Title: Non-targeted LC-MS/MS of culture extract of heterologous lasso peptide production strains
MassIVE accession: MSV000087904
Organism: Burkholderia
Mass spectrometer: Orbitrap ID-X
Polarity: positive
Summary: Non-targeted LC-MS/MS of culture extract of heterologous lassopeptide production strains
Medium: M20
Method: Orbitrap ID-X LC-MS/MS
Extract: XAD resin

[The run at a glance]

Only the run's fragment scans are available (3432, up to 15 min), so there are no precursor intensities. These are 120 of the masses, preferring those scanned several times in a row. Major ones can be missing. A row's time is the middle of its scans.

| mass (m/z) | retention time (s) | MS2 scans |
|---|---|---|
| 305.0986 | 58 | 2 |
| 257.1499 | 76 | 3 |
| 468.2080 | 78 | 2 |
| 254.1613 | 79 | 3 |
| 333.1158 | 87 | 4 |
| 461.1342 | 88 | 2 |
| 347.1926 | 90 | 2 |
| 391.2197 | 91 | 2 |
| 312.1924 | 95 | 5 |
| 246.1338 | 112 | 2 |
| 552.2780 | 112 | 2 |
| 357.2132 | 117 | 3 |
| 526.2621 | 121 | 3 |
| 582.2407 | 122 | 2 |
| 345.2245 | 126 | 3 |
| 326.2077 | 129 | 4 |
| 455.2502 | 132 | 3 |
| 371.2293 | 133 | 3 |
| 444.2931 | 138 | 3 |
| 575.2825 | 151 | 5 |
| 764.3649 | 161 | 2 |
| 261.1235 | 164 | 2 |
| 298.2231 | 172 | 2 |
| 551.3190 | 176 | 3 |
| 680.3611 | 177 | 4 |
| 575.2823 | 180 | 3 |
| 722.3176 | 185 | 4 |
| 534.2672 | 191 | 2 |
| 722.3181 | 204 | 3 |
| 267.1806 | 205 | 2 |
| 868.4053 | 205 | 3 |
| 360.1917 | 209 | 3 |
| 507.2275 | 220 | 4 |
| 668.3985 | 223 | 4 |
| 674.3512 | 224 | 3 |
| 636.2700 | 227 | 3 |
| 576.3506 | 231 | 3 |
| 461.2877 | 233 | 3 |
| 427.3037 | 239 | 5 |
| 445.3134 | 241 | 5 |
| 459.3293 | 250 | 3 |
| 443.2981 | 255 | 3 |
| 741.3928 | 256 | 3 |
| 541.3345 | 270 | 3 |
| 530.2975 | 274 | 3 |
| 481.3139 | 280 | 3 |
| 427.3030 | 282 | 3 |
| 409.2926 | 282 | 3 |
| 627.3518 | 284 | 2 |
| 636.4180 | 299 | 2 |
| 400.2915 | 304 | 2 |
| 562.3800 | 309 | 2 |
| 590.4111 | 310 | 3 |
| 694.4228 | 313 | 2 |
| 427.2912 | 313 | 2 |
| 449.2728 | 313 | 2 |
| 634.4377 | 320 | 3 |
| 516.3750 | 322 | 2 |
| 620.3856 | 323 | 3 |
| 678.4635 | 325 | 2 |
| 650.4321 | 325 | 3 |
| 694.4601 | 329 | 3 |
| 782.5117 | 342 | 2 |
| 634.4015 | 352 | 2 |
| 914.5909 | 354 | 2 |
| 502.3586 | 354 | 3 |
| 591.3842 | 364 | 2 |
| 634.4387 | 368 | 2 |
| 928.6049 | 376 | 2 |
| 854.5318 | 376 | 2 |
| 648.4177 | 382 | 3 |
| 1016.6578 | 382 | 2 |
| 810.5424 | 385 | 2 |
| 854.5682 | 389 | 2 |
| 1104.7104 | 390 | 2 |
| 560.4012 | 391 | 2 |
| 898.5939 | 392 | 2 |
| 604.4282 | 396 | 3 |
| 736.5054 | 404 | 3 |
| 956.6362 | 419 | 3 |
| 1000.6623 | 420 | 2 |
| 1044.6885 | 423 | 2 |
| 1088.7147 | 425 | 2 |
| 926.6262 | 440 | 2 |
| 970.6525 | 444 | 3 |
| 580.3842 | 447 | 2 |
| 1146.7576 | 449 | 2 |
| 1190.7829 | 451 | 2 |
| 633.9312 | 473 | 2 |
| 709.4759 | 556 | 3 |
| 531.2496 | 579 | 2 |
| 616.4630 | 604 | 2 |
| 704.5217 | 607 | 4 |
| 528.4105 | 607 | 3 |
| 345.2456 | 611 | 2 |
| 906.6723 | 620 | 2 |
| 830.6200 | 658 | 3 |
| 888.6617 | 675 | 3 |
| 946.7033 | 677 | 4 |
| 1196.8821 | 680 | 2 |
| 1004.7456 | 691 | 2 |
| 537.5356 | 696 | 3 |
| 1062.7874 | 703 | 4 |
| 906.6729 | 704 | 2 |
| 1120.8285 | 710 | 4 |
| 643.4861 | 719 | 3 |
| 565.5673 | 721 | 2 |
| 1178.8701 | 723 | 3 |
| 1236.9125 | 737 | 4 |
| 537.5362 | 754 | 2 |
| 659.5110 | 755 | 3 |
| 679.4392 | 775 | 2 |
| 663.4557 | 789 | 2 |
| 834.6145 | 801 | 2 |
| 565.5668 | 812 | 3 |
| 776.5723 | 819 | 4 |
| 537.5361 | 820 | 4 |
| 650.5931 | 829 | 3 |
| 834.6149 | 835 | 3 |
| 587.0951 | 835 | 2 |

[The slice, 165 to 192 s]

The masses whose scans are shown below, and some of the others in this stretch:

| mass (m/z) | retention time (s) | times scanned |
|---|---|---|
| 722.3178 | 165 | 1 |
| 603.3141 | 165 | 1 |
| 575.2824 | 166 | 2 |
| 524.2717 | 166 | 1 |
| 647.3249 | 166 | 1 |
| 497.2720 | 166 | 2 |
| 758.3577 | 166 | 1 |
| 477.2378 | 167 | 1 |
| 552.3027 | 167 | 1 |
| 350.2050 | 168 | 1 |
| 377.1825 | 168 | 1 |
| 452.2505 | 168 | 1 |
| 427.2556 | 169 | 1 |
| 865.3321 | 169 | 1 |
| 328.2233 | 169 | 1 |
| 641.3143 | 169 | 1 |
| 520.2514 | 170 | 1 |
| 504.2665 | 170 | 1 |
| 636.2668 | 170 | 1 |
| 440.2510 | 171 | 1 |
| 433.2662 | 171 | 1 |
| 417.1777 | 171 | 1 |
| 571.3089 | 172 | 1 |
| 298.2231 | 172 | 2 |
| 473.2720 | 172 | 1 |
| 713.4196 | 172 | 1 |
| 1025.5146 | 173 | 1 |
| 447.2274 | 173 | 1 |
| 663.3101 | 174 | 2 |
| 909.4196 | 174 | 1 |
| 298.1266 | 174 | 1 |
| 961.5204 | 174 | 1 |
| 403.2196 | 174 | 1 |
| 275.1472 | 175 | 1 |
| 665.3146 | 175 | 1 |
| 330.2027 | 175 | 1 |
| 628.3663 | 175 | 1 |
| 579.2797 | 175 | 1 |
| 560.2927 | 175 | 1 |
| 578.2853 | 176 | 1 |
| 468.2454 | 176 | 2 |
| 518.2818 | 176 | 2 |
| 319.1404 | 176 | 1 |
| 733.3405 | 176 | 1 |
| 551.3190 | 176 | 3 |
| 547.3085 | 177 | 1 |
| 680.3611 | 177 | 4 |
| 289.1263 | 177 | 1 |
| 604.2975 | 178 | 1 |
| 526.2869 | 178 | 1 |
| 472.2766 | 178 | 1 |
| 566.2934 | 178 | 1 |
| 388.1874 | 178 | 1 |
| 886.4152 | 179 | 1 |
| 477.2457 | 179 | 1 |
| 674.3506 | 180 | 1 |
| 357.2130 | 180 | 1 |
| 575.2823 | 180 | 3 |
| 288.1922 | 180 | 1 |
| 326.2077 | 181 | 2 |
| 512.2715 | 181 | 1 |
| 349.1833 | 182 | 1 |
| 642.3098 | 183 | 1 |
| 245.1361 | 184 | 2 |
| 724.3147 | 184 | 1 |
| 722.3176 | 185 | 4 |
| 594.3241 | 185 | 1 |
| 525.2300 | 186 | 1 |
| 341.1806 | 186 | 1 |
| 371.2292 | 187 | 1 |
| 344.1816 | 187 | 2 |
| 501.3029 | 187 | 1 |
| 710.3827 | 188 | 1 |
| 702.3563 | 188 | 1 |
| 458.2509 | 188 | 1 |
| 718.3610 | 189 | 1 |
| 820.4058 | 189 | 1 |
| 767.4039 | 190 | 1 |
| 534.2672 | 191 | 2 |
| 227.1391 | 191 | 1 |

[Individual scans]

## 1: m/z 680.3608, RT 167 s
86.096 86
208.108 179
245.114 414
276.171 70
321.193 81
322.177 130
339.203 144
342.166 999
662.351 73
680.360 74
Likely formula C31H49N7O10 ([M+H]+, ion C31H50N7O10+). Confidence 0.99. Class: Polypeptides.
Peak assignments:
  680.360 precursor
  662.351 C31H48N7O9+ (loss of H2O)
  339.203 C16H27N4O4+
  321.193 C16H25N4O3+
  276.171 C15H22N3O2+
  208.108 C10H14N3O2+
  86.096 C5H12N+

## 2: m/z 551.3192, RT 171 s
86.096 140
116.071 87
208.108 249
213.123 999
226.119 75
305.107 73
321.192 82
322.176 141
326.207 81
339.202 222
Likely formula C26H42N6O7 ([M+H]+, ion C26H43N6O7+). Confidence 0.96. Class: Polypeptides.
Chance of each structure for C26H42N6O7 [M+H]+:
  0.08 CC(C)CC(NC(=O)C1CCCN1C(=O)C(N)CCC(N)=O)C(=O)N1CCCC1C(=O)N1CCCC1C(=O)O (in silico)
  0.03 CCC(C)C(NC(=O)C(CCC(N)=O)NC(=O)C1CCCN1)C(=O)N1CCCC1C(=O)N1CCCC1C(=O)O (in silico)
  0.03 CCC(C)C(NC(=O)C1CCCN1C(=O)C(N)CCC(N)=O)C(=O)N1CCCC1C(=O)N1CCCC1C(=O)O (in silico)
  0.86 none of these
Peak assignments:
  339.202 C16H27N4O4+
  326.207 C16H28N3O4+
  322.176 C16H24N3O4+
  321.192 C16H25N4O3+
  226.119 C10H16N3O3+
  213.123 C10H17N2O3+
  208.108 C10H14N3O2+
  116.071 C5H10NO2+
  86.096 C5H12N+

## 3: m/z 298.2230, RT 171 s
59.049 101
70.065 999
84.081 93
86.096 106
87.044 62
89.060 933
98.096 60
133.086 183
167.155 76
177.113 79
Low-mass fragments fit 167.155 C10H19N2+, 98.096 C6H12N+, 89.060 C4H9O2+, 87.044 C4H7O2+, 86.096 C5H12N+, 84.081 C5H10N+, 70.065 C4H8N+, 59.049 C3H7O+. Commonly read as 89.060 (polyethylene glycol unit), 70.065 (proline immonium), though other structures fit. Formula: undetermined. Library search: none.

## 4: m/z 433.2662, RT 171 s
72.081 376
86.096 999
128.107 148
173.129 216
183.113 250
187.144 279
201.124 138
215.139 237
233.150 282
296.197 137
Likely formula C19H36N4O7 ([M+H]+, ion C19H37N4O7+). Confidence 0.94.
Peak assignments:
  296.197 C15H26N3O3+
  233.150 C10H21N2O4+
  215.139 C10H19N2O3+
  201.124 C9H17N2O3+
  187.144 C9H19N2O2+
  183.113 C9H15N2O2+
  173.129 C8H17N2O2+
  128.107 C7H14NO+
  86.096 C5H12N+
  72.081 C4H10N+

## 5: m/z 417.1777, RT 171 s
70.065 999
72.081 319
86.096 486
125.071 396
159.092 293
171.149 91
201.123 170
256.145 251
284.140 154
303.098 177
[M+H]+ of C20H24N4O6; probably O=C(O)CC(NC(=O)C(Cc1c[nH]c2ccccc12)NC(=O)C1CCCN1)C(=O)O or a near isomer. Confidence 0.71. Class: Peptidomimetics.
Peak assignments:
  303.098 C15H15N2O5+
  284.140 C16H18N3O2+
  256.145 C15H18N3O+
  201.123 C9H17N2O3+
  171.149 C9H19N2O+
  159.092 C10H11N2+
  125.071 C6H9N2O+
  86.096 C5H12N+
  72.081 C4H10N+
  70.065 C4H8N+

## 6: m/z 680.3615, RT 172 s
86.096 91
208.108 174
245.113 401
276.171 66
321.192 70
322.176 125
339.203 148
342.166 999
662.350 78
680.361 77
Likely formula C31H49N7O10 ([M+H]+, ion C31H50N7O10+). Confidence 0.99.
Peak assignments:
  680.361 precursor
  662.350 C31H48N7O9+ (loss of H2O)
  339.203 C16H27N4O4+
  321.192 C16H25N4O3+
  276.171 C15H22N3O2+
  208.108 C10H14N3O2+
  86.096 C5H12N+

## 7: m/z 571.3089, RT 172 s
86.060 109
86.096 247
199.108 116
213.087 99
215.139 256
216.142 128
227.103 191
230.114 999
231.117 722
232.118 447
Tentatively CCC(C)C(NC(=O)C(N)CCC(=O)O)C(=O)NC(C(=O)N1CCCC1C(=O)NC(CC(N)=O)C(=O)O)C(C)C or a related isomer (C25H42N6O9, [M+H]+). This scan alone may not settle the call. Confidence 0.51.
Chance of each structure for C25H42N6O9 [M+H]+:
  0.22 CCC(C)C(NC(=O)C(N)CCC(=O)O)C(=O)NC(C(=O)N1CCCC1C(=O)NC(CC(N)=O)C(=O)O)C(C)C
  0.78 none of these
Peak assignments:
  231.117 C18H15+
  230.114 C9H16N3O4+
  215.139 C10H19N2O3+
  213.087 C9H13N2O4+
  199.108 C9H15N2O3+
  86.096 C5H12N+
  86.060 C4H8NO+

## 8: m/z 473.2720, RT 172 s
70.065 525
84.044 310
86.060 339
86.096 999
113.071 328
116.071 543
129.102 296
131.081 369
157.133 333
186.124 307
Low-mass fragments fit 157.133 C8H17N2O+, 131.081 C5H11N2O2+, 129.102 C6H13N2O+, 116.071 C5H10NO2+, 113.071 C5H9N2O+, 86.096 C5H12N+, 86.060 C4H8NO+, 84.044 C4H6NO+, 70.065 C4H8N+. Commonly read as 86.096 (leucine or isoleucine immonium), 84.044 (glutamate or glutamine fragment), 70.065 (proline immonium), though other structures fit. Tentative formulas, best first: C20H37N6O7+, score 0.18. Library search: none.

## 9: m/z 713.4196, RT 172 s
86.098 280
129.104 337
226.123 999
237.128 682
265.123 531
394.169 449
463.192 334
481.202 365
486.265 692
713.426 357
Ion formula probably C32H57N8O10+. Another ion of the same compound would help confirm this. Confidence 0.54.
Peak assignments:
  713.426 precursor
  463.192 C17H29N5O10+•
  265.123 C18H17O2+
  237.128 C17H17O+
  226.123 C15H16NO+

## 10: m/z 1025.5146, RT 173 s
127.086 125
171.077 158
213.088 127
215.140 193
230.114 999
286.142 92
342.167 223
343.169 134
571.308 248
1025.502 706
Low-mass fragments fit 171.077 C7H11N2O3+, 127.086 C6H11N2O+. Formula: undetermined. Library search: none.

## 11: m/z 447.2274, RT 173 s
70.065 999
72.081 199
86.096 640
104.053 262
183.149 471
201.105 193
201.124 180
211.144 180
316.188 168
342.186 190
Likely formula C19H34N4O6S ([M+H]+, ion C19H35N4O6S+). Confidence 0.75.
Peak assignments:
  211.144 C11H19N2O2+
  201.124 C9H17N2O3+
  201.105 C9H17N2OS+
  183.149 C10H19N2O+
  104.053 C4H10NS+
  86.096 C5H12N+
  72.081 C4H10N+
  70.065 C4H8N+

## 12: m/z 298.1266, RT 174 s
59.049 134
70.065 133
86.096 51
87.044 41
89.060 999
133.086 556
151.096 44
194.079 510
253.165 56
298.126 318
Likely formula C12H21NO6 ([M+Na]+, ion C12H21NNaO6+). Another ion of the same compound would help confirm this. Confidence 0.77.
Peak assignments:
  298.126 precursor
  194.079 C8H13NNaO3+
  151.096 C6H15O4+
  89.060 C4H9O2+
  87.044 C4H7O2+
  86.096 C5H12N+
  70.065 C4H8N+
  59.049 C3H7O+

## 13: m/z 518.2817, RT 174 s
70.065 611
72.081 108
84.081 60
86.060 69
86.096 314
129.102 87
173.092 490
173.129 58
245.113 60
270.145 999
Composition C22H40N5O9+; not identified further. Confidence 0.97. Class: Carboxylic acids and derivatives. This scan alone may not settle the call.
Peak assignments:
  270.145 C12H20N3O4+
  245.113 C10H17N2O5+
  173.129 C8H17N2O2+
  173.092 C7H13N2O3+
  129.102 C6H13N2O+
  86.096 C5H12N+
  86.060 C4H8NO+
  84.081 C5H10N+
  72.081 C4H10N+
  70.065 C4H8N+

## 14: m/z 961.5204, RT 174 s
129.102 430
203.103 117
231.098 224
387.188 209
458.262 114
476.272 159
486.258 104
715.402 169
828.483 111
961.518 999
Formula: undetermined. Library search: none.

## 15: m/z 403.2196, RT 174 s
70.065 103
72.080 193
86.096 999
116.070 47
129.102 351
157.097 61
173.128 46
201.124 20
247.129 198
Likely formula C17H30N4O7 ([M+H]+, ion C17H31N4O7+). Confidence 0.96.
Chance of each structure for C17H30N4O7 [M+H]+:
  0.18 CC(C)CC(NC(=O)C(NC(=O)CN)C(C)C)C(=O)NC(CC(=O)O)C(=O)O (in silico)
  0.03 CCC(C)C(NC(=O)C(NC(=O)CN)C(C)C)C(=O)NC(CC(=O)O)C(=O)O (in silico)
  0.79 none of these
Peak assignments:
  247.129 C10H19N2O5+
  173.128 C8H17N2O2+
  157.097 C7H13N2O2+
  129.102 C6H13N2O+
  116.070 C5H10NO2+
  86.096 C5H12N+
  72.080 C4H10N+
  70.065 C4H8N+

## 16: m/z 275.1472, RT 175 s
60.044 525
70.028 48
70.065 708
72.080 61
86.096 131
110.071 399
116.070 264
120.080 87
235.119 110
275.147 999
Low-mass fragments fit 120.080 C8H10N+, 116.070 C5H10NO2+, 110.071 C5H8N3+, 86.096 C5H12N+, 72.080 C4H10N+, 70.065 C4H8N+, 70.028 C3H4NO+, 60.044 C2H6NO+. Commonly read as 110.071 (histidine immonium), 86.096 (leucine or isoleucine immonium), 70.065 (proline immonium), though other structures fit. Formula: undetermined. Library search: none.

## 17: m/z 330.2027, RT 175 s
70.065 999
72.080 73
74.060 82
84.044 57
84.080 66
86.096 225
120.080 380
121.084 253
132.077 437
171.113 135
Tentatively Ile-Thr-Pro, CCC(C)C(N)C(=O)NC(C(=O)N1CCCC1C(=O)O)C(C)O or a related isomer (C15H27N3O5, [M+H]+). Confidence 0.50. Class: Carboxylic acids and derivatives.
Peak assignments:
  171.113 C8H15N2O2+
  132.077 C4H10N3O2+
  120.080 C8H10N+
  86.096 C5H12N+
  84.080 C5H10N+
  84.044 C4H6NO+
  74.060 C3H8NO+
  72.080 C4H10N+
  70.065 C4H8N+

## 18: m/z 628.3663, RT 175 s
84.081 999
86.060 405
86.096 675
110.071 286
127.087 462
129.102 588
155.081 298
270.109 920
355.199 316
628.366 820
Low-mass fragments fit 155.081 C7H11N2O2+, 129.102 C6H13N2O+, 127.087 C6H11N2O+, 110.071 C5H8N3+, 86.096 C5H12N+, 86.060 C4H8NO+, 84.081 C5H10N+. Commonly read as 110.071 (histidine immonium), 86.096 (leucine or isoleucine immonium), 84.081 (lysine or pipecolate immonium), though other structures fit. Formula: undetermined. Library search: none.

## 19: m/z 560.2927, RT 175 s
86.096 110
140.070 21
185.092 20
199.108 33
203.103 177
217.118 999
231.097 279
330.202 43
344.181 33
Likely formula C24H41N5O10 ([M+H]+, ion C24H42N5O10+). Confidence 0.98.
Chance of each structure for C24H41N5O10 [M+H]+:
  0.12 CCC(C)C(NC(=O)C(CCC(=O)O)NC(=O)C(N)C(C)O)C(=O)N1CCCC1C(=O)NC(C(=O)O)C(C)O (in silico)
  0.07 CC(C)CC(NC(=O)C(CCC(=O)O)NC(=O)C(N)C(C)O)C(=O)N1CCCC1C(=O)NC(C(=O)O)C(C)O (in silico)
  0.81 none of these
Peak assignments:
  330.202 C15H28N3O5+
  231.097 C9H15N2O5+
  217.118 C9H17N2O4+
  203.103 C8H15N2O4+
  86.096 C5H12N+

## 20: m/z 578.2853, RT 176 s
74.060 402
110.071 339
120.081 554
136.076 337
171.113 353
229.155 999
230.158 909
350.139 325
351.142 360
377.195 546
Likely formula C24H43N5O9S ([M+H]+, ion C24H44N5O9S+). Confidence 0.90. Class: Polypeptides. This scan alone may not settle the call.
Peak assignments:
  377.195 C21H29O6+
  229.155 C11H21N2O3+
  171.113 C8H15N2O2+
  136.076 C8H10NO+
  120.081 C8H10N+
  110.071 C5H8N3+
  74.060 C3H8NO+

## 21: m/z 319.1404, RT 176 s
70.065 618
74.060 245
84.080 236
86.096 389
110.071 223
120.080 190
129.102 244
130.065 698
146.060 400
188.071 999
[M+H]+ of C15H18N4O4; probably Asn-Trp, NC(=O)CC(N)C(=O)NC(Cc1c[nH]c2ccccc12)C(=O)O or a near isomer. Confidence 0.72. Class: Carboxylic acids and derivatives.
Peak assignments:
  188.071 C11H10NO2+
  146.060 C9H8NO+
  130.065 C9H8N+
  129.102 C6H13N2O+
  120.080 C8H10N+
  110.071 C5H8N3+
  86.096 C5H12N+
  84.080 C5H10N+
  74.060 C3H8NO+
  70.065 C4H8N+

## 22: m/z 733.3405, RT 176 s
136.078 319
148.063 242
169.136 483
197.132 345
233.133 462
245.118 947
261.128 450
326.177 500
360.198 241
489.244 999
Ion formula probably C34H49N6O12+. Confidence 0.63.
Peak assignments:
  360.198 C12H30N3O9+
  326.177 C23H22N2+•
  261.128 C19H17O+
  245.118 C15H17O3+
  233.133 C18H17+
  197.132 C15H17+

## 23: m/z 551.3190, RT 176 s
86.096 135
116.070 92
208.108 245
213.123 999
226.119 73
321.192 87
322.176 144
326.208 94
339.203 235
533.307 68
Likely formula C26H42N6O7 ([M+H]+, ion C26H43N6O7+). Confidence 0.97. Class: Polypeptides.
Chance of each structure for C26H42N6O7 [M+H]+:
  0.08 CC(C)CC(NC(=O)C1CCCN1C(=O)C(N)CCC(N)=O)C(=O)N1CCCC1C(=O)N1CCCC1C(=O)O (in silico)
  0.03 CCC(C)C(NC(=O)C(CCC(N)=O)NC(=O)C1CCCN1)C(=O)N1CCCC1C(=O)N1CCCC1C(=O)O (in silico)
  0.03 CCC(C)C(NC(=O)C1CCCN1C(=O)C(N)CCC(N)=O)C(=O)N1CCCC1C(=O)N1CCCC1C(=O)O (in silico)
  0.86 none of these
Peak assignments:
  533.307 C26H41N6O6+ (loss of H2O)
  339.203 C16H27N4O4+
  326.208 C16H28N3O4+
  322.176 C16H24N3O4+
  321.192 C16H25N4O3+
  226.119 C10H16N3O3+
  213.123 C10H17N2O3+
  208.108 C10H14N3O2+
  116.070 C5H10NO2+
  86.096 C5H12N+

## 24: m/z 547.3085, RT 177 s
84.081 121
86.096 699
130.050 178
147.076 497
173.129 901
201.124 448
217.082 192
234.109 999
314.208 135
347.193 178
Likely formula C23H42N6O9 ([M+H]+, ion C23H43N6O9+). Confidence 0.96.
Peak assignments:
  347.193 C14H27N4O6+
  314.208 C15H28N3O4+
  234.109 C8H16N3O5+
  201.124 C9H17N2O3+
  173.129 C8H17N2O2+
  147.076 C5H11N2O3+
  130.050 C5H8NO3+
  86.096 C5H12N+
  84.081 C5H10N+

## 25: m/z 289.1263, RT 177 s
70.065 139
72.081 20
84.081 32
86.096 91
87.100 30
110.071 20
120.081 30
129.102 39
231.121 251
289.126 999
Low-mass fragments fit 129.102 C6H13N2O+, 120.081 C8H10N+, 110.071 C5H8N3+, 86.096 C5H12N+, 84.081 C5H10N+, 72.081 C4H10N+, 70.065 C4H8N+. Commonly read as 86.096 (leucine or isoleucine immonium), 70.065 (proline immonium), though other structures fit. Formula: undetermined. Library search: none.

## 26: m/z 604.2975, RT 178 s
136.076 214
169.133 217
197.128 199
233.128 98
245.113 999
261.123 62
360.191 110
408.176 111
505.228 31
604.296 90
Likely formula C29H41N5O9 ([M+H]+, ion C29H42N5O9+). Confidence 1.00. Class: Polypeptides.
Chance of each structure for C29H41N5O9 [M+H]+:
  0.22 CC(C)C(N)C(=O)N1CCCC1C(=O)NC(Cc1ccc(O)cc1)C(=O)N1CCCC1C(=O)NC(CCC(=O)O)C(=O)O (in silico)
  0.78 none of these
Peak assignments:
  604.296 precursor
  408.176 C19H26N3O7+
  360.191 C19H26N3O4+
  261.123 C14H17N2O3+
  245.113 C10H17N2O5+
  233.128 C13H17N2O2+
  197.128 C10H17N2O2+
  169.133 C9H17N2O+
  136.076 C8H10NO+

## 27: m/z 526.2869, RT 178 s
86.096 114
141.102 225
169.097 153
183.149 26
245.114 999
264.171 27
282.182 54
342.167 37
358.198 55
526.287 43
Likely formula C24H39N5O8 ([M+H]+, ion C24H40N5O8+). Confidence 0.99. Class: Polypeptides.
Peak assignments:
  526.287 precursor
  358.198 C16H28N3O6+
  282.182 C14H24N3O3+
  245.114 C10H17N2O5+
  169.097 C8H13N2O2+
  141.102 C7H13N2O+
  86.096 C5H12N+

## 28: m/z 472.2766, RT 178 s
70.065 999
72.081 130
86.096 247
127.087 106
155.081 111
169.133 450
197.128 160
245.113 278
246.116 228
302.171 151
Ion formula probably C21H38N5O7+. This scan alone may not settle the call. Confidence 0.66.
Peak assignments:
  302.171 C13H24N3O5+
  245.113 C10H17N2O5+
  197.128 C10H17N2O2+
  169.133 C9H17N2O+
  155.081 C7H11N2O2+
  127.087 C6H11N2O+
  86.096 C5H12N+
  72.081 C4H10N+
  70.065 C4H8N+

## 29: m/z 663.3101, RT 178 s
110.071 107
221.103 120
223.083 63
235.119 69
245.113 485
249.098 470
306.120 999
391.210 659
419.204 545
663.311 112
Ion formula probably C29H43N8O10+. This scan alone may not settle the call. Confidence 0.70.
Peak assignments:
  663.311 precursor
  306.120 C13H16N5O4+
  249.098 C11H13N4O3+
  245.113 C10H17N2O5+
  235.119 C11H15N4O2+
  223.083 C9H11N4O3+
  221.103 C10H13N4O2+
  110.071 C5H8N3+

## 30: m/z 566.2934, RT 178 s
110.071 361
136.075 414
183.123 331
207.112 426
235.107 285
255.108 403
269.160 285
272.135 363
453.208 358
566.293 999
Ion formula probably C25H40N7O8+. Confidence 0.66.
Chance of each structure for C25H39N7O8 [M+H]+:
  0.15 COC(=O)C(Cc1ccc(O)cc1)NC(=O)C(NC(=O)C(CCCN=C(N)N)NC(=O)C(N)CC(=O)O)C(C)C
  0.85 none of these
Peak assignments:
  566.293 precursor
  453.208 C19H29N6O7+
  235.107 C12H15N2O3+
  207.112 C11H15N2O2+
  183.123 C8H15N4O+
  136.075 C8H10NO+
  110.071 C5H8N3+

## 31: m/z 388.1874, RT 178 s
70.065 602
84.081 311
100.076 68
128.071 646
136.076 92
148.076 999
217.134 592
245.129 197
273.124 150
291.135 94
Ion formula probably C20H26N3O5+. Confidence 0.79. Class: Carboxylic acids and derivatives.
Peak assignments:
  273.124 C15H17N2O3+
  245.129 C14H17N2O2+
  217.134 C13H17N2O+
  148.076 C9H10NO+
  136.076 C8H10NO+
  128.071 C6H10NO2+
  100.076 C5H10NO+
  84.081 C5H10N+
  70.065 C4H8N+

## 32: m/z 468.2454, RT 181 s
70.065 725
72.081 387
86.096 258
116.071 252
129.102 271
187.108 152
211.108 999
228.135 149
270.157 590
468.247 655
Ion formula probably C21H34N5O7+. Confidence 0.78.
Peak assignments:
  468.247 precursor
  228.135 C10H18N3O3+
  211.108 C10H15N2O3+
  187.108 C8H15N2O3+
  129.102 C6H13N2O+
  116.071 C5H10NO2+
  86.096 C5H12N+
  72.081 C4H10N+
  70.065 C4H8N+

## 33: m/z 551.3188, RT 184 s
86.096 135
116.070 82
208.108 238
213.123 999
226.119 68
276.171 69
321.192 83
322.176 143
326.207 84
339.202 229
Likely formula C26H42N6O7 ([M+H]+, ion C26H43N6O7+). Confidence 0.98. Class: Polypeptides.
Chance of each structure for C26H42N6O7 [M+H]+:
  0.08 CC(C)CC(NC(=O)C1CCCN1C(=O)C(N)CCC(N)=O)C(=O)N1CCCC1C(=O)N1CCCC1C(=O)O (in silico)
  0.03 CCC(C)C(NC(=O)C(CCC(N)=O)NC(=O)C1CCCN1)C(=O)N1CCCC1C(=O)N1CCCC1C(=O)O (in silico)
  0.03 CCC(C)C(NC(=O)C1CCCN1C(=O)C(N)CCC(N)=O)C(=O)N1CCCC1C(=O)N1CCCC1C(=O)O (in silico)
  0.86 none of these
Peak assignments:
  339.202 C16H27N4O4+
  326.207 C16H28N3O4+
  322.176 C16H24N3O4+
  276.171 C15H22N3O2+
  226.119 C10H16N3O3+
  213.123 C10H17N2O3+
  208.108 C10H14N3O2+
  116.070 C5H10NO2+
  86.096 C5H12N+

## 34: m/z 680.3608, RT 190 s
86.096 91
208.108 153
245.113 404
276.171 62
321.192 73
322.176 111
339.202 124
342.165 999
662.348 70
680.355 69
Likely formula C31H49N7O10 ([M+H]+, ion C31H50N7O10+). Confidence 0.99.
Peak assignments:
  680.355 precursor
  662.348 C31H48N7O9+ (loss of H2O)
  342.165 C15H24N3O6+
  322.176 C16H24N3O4+
  276.171 C15H22N3O2+
  245.113 C10H17N2O5+
  208.108 C10H14N3O2+
  86.096 C5H12N+

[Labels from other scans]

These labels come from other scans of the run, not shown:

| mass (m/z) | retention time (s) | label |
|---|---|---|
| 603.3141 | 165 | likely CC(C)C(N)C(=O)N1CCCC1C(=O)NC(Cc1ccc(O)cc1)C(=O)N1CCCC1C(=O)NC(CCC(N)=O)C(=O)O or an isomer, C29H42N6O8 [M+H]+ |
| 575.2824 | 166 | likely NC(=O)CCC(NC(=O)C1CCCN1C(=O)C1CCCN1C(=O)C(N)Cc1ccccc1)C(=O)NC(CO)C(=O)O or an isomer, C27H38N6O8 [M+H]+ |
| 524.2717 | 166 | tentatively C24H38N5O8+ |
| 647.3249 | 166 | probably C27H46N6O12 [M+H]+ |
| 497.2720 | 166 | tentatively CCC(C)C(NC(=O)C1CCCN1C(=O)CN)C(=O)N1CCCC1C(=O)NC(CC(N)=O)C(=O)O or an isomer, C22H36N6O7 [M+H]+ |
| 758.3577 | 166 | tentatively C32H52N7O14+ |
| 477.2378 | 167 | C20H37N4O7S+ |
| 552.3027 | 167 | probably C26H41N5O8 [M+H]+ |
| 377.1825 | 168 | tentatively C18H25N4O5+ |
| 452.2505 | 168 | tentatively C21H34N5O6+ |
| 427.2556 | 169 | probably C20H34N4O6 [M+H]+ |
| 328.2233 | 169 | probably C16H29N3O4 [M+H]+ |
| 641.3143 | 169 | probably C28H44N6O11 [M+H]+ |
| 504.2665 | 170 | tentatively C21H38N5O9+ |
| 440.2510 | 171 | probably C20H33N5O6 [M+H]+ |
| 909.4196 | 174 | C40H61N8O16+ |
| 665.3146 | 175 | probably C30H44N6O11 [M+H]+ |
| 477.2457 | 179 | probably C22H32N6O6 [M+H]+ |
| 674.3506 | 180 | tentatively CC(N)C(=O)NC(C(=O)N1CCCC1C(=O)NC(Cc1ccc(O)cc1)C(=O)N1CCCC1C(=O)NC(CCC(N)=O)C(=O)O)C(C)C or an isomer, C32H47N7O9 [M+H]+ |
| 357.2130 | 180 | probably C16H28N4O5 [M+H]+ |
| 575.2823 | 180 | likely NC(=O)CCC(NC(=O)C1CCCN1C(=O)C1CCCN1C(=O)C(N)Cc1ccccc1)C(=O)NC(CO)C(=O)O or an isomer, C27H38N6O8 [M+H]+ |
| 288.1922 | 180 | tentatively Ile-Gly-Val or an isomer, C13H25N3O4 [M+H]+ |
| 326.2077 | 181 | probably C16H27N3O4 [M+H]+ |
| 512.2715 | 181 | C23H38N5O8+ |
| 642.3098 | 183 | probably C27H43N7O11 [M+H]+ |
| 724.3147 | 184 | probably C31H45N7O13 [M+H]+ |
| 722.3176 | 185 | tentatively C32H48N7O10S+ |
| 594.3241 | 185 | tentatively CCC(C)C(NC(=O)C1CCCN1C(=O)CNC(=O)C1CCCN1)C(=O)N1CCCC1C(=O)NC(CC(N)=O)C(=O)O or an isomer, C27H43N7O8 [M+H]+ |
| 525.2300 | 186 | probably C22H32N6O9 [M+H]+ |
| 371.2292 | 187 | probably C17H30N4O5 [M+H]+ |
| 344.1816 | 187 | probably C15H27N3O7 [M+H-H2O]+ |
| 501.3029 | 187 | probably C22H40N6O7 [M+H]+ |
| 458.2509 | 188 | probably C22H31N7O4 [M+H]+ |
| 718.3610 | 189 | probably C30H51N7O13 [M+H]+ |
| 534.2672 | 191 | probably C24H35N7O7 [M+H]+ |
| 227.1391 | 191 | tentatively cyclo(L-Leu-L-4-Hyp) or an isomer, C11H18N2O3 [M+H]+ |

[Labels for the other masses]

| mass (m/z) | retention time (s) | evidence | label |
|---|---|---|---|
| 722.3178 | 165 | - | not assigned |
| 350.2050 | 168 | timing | probably [M+Na]+ of the molecule that gives 328.2233 (C16H29N3O4) |
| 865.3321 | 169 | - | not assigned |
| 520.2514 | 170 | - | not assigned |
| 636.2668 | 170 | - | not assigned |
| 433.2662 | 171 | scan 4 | probably C19H36N4O7 [M+H]+ |
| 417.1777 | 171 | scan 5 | likely O=C(O)CC(NC(=O)C(Cc1c[nH]c2ccccc12)NC(=O)C1CCCN1)C(=O)O or an isomer, C20H24N4O6 [M+H]+ |
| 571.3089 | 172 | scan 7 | tentatively CCC(C)C(NC(=O)C(N)CCC(=O)O)C(=O)NC(C(=O)N1CCCC1C(=O)NC(CC(N)=O)C(=O)O)C(C)C or an isomer, C25H42N6O9 [M+H]+ |
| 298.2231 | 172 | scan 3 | not assigned |
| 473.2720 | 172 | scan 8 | not assigned |
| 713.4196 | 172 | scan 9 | tentatively C32H57N8O10+ |
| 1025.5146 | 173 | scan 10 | not assigned |
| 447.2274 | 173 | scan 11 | probably C19H34N4O6S [M+H]+ |
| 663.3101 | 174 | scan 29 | tentatively C29H43N8O10+ |
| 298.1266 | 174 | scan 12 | probably C12H21NO6 [M+Na]+ |
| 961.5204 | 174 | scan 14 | not assigned |
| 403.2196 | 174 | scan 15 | probably C17H30N4O7 [M+H]+ |
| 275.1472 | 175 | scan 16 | not assigned |
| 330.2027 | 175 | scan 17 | tentatively Ile-Thr-Pro or an isomer, C15H27N3O5 [M+H]+ |
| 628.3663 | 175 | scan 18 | not assigned |
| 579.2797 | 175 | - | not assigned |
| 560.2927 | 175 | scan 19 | probably C24H41N5O10 [M+H]+ |
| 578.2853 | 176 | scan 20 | probably C24H43N5O9S [M+H]+ |
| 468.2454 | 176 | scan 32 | tentatively C21H34N5O7+ |
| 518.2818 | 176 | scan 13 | probably C22H40N5O9+ |
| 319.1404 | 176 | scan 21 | likely Asn-Trp or an isomer, C15H18N4O4 [M+H]+ |
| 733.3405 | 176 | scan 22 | tentatively C34H49N6O12+ |
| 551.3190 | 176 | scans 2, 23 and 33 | probably C26H42N6O7 [M+H]+ |
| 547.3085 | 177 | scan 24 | probably C23H42N6O9 [M+H]+ |
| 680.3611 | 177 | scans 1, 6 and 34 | probably C31H49N7O10 [M+H]+ |
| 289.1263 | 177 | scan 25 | not assigned |
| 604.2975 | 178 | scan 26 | probably C29H41N5O9 [M+H]+ |
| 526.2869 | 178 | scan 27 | probably C24H39N5O8 [M+H]+ |
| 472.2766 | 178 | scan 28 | tentatively C21H38N5O7+ |
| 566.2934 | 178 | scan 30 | tentatively C25H40N7O8+ |
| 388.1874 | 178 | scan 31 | tentatively C20H26N3O5+ |
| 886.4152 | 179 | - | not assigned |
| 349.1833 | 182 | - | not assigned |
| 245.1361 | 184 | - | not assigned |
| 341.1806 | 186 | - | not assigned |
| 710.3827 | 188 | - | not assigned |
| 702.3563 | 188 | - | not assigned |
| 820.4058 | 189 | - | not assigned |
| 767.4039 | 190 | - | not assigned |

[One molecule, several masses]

- At 169 s, 2 masses probably come from one molecule, C16H29N3O4: 328.2233 [M+H]+ and 350.2050 [M+Na]+.